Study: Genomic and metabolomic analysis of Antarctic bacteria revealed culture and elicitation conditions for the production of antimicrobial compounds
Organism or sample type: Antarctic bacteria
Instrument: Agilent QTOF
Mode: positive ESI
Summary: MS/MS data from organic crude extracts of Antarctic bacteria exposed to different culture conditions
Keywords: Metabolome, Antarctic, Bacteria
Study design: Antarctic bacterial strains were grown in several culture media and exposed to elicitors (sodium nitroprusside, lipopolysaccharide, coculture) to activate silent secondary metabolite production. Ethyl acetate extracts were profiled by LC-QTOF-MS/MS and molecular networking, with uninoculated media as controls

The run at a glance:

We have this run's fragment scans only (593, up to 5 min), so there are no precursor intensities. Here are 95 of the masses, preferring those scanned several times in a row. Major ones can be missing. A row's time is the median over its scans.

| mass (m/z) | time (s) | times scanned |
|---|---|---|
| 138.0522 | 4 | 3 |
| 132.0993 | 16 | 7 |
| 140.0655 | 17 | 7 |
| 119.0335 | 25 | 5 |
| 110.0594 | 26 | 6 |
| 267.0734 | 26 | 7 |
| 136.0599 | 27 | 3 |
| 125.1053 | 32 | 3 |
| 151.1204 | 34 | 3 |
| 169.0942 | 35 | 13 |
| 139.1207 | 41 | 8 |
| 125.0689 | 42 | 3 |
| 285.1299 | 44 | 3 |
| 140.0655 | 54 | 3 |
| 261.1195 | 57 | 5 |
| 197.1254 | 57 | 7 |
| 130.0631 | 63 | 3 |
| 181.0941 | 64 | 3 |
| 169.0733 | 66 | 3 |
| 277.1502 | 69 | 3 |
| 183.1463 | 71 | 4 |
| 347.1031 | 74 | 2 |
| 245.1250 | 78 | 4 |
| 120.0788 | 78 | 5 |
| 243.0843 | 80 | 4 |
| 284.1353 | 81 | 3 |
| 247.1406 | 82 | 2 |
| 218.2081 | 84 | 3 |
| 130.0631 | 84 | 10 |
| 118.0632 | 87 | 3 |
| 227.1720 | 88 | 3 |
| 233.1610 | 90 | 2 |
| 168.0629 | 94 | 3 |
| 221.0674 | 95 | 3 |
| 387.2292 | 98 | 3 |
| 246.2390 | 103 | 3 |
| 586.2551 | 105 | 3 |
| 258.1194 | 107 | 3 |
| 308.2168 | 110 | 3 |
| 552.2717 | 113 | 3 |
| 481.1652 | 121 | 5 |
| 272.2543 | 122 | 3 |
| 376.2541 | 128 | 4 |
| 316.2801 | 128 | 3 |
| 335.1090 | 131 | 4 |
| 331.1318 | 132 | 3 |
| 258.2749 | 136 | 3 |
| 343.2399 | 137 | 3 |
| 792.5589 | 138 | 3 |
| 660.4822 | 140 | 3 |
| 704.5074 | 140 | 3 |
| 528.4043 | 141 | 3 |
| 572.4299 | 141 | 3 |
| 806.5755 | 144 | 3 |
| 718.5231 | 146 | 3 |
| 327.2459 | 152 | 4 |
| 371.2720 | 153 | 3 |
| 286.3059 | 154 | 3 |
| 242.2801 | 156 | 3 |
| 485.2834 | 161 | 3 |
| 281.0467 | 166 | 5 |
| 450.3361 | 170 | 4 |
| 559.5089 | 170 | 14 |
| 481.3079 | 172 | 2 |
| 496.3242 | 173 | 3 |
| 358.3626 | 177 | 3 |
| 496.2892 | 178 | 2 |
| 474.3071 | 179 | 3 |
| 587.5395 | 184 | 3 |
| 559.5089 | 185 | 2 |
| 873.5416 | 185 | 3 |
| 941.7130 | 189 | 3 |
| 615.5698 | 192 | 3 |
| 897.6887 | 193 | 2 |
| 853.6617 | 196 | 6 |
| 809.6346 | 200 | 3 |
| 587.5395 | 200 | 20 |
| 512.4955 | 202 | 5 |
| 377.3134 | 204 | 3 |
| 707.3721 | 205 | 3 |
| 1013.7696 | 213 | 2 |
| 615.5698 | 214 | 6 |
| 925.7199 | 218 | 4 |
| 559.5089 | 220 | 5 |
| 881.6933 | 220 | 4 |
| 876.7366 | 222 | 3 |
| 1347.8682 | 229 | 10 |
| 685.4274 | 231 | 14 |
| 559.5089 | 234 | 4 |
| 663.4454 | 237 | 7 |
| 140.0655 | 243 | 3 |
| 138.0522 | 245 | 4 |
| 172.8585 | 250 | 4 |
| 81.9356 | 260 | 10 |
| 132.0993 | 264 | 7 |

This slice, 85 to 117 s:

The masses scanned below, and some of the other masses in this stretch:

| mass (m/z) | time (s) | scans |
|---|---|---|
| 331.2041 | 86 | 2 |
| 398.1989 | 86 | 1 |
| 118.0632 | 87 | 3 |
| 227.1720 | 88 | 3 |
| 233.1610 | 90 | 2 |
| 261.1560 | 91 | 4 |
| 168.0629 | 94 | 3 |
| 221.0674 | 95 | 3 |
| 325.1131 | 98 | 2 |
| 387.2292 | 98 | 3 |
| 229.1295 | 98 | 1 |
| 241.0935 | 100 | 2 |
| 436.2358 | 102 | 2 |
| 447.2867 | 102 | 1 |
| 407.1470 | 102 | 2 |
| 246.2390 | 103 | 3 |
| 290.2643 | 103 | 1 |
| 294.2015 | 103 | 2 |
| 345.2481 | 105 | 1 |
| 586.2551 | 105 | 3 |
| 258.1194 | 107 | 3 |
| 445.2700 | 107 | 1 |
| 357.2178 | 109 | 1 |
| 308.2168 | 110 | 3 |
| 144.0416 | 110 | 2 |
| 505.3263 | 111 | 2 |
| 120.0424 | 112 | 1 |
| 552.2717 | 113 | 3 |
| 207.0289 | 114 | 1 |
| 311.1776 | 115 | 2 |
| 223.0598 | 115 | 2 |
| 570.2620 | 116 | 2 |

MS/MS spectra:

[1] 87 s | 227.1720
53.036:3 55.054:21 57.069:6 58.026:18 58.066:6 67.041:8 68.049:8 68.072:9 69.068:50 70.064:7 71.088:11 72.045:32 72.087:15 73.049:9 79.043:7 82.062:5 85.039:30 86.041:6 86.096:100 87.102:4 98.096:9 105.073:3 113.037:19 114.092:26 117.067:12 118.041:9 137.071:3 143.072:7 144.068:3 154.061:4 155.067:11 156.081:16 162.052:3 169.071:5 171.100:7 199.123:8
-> Ion C12H23N2O2+, likely [M+H]+ of C12H22N2O2; structure open. This scan alone may not settle the call. (p = 0.85).
Assigned peaks: 117.067 = C4H9N2O2+ | 114.092 = C6H12NO+ | 113.037 = C9H5+ | 98.096 = C6H12N+ | 86.096 = C5H12N+ | 85.039 = C3H5N2O+ | 72.045 = C3H6NO+ | 70.064 = C4H8N+ | 69.068 = C5H9+ | 68.049 = C4H6N+ | 58.066 = C3H8N+ | 57.069 = C4H9+ | 55.054 = C4H7+

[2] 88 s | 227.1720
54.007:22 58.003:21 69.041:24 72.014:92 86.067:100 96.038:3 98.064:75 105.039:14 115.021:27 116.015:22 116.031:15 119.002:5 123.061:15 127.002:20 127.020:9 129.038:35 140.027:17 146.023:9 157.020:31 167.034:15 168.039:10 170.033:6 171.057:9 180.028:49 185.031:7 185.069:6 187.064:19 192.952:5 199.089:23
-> Tentative composition C12H23N2O2+. This scan alone may not settle the call. Much of the strong signal is not assigned to this ion.

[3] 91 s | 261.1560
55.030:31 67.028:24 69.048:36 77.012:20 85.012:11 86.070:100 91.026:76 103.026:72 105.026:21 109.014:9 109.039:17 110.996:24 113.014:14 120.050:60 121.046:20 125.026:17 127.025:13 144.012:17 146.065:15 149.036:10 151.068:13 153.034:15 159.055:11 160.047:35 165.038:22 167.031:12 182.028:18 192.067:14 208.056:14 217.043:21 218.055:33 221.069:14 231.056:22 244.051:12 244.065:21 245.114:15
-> Tentative composition C15H21N2O2+. This scan alone may not settle the call. Much of the strong signal is not assigned to this ion.

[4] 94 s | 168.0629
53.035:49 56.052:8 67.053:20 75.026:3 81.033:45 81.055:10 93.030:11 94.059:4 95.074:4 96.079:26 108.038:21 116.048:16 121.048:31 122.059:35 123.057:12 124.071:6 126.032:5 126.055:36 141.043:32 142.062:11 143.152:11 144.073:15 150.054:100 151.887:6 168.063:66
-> Ion C6H11NNaO3+, likely [M+Na]+ of C6H11NO3; structure open. This scan alone may not settle the call. (p = 0.71).
Assigned peaks: 168.063 = precursor | 126.055 = C6H8NO2+ | 122.059 = C5H9NNaO+ (loss of CH2O2) | 93.030 = C4H6NaO+ (loss of C2H5NO2) | 81.033 = C5H5O+

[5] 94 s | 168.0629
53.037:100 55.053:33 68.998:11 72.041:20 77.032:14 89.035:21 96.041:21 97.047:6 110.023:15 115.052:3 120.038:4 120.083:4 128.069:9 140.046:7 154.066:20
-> Ion C6H11NNaO3+, likely [M+Na]+ of C6H11NO3; structure open. This scan alone may not settle the call. (p = 0.70).
Assigned peaks: 96.041 = C3H7NNaO+ (loss of C3H4O2) | 68.998 = C3HO2+ | 55.053 = C4H7+

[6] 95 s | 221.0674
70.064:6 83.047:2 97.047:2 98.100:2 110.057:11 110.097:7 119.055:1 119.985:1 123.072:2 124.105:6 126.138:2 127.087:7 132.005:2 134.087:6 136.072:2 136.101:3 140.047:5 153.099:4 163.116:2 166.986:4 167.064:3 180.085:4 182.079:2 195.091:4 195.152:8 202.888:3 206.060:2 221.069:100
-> Fragments with one fitting formula: 110.097 C7H12N+, 70.064 C4H8N+. Commonly read as 70.064 (proline immonium), though other structures fit. No formula scored well. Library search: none.

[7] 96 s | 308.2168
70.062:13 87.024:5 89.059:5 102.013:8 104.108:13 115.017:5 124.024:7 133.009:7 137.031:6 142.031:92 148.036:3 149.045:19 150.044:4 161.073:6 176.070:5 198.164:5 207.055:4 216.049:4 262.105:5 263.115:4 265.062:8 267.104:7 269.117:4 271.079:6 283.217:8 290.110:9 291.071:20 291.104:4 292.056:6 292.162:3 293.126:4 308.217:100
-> Fragments with one fitting formula: 104.108 C5H14NO+, 89.059 C4H9O2+. No formula scored well. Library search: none.

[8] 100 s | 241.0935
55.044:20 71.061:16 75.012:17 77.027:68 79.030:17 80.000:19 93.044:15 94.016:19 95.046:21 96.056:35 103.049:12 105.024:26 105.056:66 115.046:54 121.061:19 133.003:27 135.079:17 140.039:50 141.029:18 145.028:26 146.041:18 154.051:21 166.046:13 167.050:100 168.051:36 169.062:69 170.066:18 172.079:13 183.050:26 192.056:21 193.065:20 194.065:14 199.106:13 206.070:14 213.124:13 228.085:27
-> Tentative composition C14H13N2O2+. This scan alone may not settle the call. Much of the strong signal is not assigned to this ion.

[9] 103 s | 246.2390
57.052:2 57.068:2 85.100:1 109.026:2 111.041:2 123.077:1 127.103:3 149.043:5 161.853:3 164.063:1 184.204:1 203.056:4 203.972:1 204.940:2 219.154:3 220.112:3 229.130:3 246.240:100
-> Tentative composition C14H32NO2+. This scan alone may not settle the call.

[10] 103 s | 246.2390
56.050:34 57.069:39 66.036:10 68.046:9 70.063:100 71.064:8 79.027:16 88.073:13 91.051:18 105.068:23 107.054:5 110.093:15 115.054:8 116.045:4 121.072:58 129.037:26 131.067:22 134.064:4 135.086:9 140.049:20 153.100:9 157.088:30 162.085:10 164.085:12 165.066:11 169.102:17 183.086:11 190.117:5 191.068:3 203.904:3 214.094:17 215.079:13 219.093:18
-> Ion formula C14H32NO2+; adduct and structure open. This scan alone may not settle the call. Much of the strong signal is not assigned to this ion.

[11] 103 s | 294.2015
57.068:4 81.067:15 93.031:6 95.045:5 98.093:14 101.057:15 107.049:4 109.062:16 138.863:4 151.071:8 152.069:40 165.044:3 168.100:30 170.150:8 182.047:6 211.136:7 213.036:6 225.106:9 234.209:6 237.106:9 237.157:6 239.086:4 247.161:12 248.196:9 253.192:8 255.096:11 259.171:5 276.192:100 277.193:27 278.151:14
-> Neutral losses: H2O to 276.192. Ranked ion formulas (unconfirmed): C12H28N3O5+, score 0.61. If right, neutral C12H27N3O5, [M+H]+. Under C12H28N3O5+: peaks explained: 276.192 C12H26N3O4+, 248.196 C11H26N3O3+, 168.100 C9H14NO2+, 152.069 C8H10NO2+, 151.071 C4H11N2O4+, 109.062 C2H9N2O3+. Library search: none.

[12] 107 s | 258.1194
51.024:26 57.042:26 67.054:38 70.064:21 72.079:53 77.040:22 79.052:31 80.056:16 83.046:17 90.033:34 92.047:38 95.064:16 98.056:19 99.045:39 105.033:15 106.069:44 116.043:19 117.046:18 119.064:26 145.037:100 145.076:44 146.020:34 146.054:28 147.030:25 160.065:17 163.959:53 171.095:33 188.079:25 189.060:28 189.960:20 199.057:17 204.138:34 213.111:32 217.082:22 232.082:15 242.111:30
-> Fragments with one fitting formula: 72.079 C4H10N+, 70.064 C4H8N+, 51.024 C4H3+. Commonly read as 70.064 (proline immonium), though other structures fit. No formula scored well. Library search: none.

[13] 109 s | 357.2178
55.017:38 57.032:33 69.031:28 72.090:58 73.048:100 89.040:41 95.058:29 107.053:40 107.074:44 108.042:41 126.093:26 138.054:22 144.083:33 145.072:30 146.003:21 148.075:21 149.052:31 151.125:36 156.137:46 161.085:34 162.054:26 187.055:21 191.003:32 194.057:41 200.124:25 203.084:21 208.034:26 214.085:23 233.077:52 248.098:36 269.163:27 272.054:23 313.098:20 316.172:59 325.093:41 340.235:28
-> Fragments with one fitting formula: 57.032 C3H5O+, 55.017 C3H3O+. No formula scored well. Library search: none.

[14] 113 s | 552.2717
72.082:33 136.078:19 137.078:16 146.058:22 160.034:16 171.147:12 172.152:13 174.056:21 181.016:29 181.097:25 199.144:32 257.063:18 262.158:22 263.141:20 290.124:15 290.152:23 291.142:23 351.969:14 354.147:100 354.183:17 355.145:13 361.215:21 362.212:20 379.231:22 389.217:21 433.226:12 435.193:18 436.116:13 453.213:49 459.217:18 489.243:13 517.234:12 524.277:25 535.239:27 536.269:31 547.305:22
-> Neutral losses: CO to 524.277, H2O + NH3 to 517.234. Fragments with one fitting formula: 72.082 C4H10N+. No formula scored well. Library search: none.

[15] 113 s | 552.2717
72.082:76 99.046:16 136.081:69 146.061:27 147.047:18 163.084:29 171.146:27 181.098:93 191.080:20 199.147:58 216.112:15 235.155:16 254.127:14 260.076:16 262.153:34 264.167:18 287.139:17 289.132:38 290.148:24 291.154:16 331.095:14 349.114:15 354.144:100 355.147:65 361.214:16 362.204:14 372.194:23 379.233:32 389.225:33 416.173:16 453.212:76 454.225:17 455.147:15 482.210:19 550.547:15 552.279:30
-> Fragments with one fitting formula: 72.082 C4H10N+. No formula scored well. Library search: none.

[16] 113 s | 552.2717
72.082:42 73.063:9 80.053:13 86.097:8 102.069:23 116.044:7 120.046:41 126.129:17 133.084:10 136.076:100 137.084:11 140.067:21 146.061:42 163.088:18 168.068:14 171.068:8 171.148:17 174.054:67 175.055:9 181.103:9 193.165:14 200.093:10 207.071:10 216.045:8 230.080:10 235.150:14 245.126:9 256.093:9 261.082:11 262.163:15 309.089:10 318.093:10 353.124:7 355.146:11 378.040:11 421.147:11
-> Fragments with one fitting formula: 126.129 C8H16N+, 86.097 C5H12N+, 72.082 C4H10N+. No formula scored well. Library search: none.

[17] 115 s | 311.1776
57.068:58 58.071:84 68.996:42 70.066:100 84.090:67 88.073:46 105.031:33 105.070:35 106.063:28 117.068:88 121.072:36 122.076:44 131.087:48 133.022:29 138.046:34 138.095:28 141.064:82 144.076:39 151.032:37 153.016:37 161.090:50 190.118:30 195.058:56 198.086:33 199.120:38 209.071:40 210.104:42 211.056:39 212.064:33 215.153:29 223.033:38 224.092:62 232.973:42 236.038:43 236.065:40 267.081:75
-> Fragments with one fitting formula: 105.070 C8H9+, 70.066 C4H8N+, 57.068 C4H9+. Commonly read as 70.066 (proline immonium), though other structures fit. No formula scored well. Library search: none.

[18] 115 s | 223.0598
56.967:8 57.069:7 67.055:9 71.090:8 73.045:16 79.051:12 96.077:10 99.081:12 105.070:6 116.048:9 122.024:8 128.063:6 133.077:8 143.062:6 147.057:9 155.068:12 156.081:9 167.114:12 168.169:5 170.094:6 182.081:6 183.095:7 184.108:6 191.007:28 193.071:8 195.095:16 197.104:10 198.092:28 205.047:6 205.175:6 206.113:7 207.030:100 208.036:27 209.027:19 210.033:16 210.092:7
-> Tentative composition C11H11O5+.

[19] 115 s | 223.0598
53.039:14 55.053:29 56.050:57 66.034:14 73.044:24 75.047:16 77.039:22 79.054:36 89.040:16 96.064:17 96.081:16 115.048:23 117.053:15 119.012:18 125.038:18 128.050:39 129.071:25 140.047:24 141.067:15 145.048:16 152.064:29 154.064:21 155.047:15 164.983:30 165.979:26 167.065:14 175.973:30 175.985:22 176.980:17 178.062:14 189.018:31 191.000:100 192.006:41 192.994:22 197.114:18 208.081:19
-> Fragments with one fitting formula: 128.050 C9H6N+, 117.053 C5H9O3+, 77.039 C6H5+, 56.050 C3H6N+, 55.053 C4H7+, 53.039 C4H5+. No formula scored well. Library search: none.

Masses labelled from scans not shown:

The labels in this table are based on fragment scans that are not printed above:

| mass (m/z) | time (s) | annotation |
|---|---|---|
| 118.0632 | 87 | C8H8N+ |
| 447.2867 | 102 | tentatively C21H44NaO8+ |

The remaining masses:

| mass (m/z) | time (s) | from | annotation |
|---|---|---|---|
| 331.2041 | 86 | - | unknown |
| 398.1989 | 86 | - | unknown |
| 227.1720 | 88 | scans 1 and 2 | probably C12H22N2O2 [M+H]+ |
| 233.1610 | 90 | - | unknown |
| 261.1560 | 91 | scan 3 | tentatively C15H21N2O2+ (the spectrum may be mixed) |
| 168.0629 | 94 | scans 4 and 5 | probably C6H11NO3 [M+Na]+ |
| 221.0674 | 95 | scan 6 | unknown |
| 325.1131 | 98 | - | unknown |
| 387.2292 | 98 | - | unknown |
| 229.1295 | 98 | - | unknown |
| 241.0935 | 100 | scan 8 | tentatively C14H13N2O2+ (the spectrum may be mixed) |
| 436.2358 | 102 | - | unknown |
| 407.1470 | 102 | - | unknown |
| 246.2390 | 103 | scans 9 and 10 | tentatively C14H32NO2+ |
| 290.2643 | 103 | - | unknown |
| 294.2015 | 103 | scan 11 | unknown |
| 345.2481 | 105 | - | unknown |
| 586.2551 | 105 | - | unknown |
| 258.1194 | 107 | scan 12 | unknown |
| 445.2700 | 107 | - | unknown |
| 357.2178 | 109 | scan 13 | unknown |
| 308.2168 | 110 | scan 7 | unknown |
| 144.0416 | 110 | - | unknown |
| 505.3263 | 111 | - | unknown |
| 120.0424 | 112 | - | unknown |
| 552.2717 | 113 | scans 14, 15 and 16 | unknown |
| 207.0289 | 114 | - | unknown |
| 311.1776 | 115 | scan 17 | unknown |
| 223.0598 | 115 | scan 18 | tentatively C11H11O5+ |
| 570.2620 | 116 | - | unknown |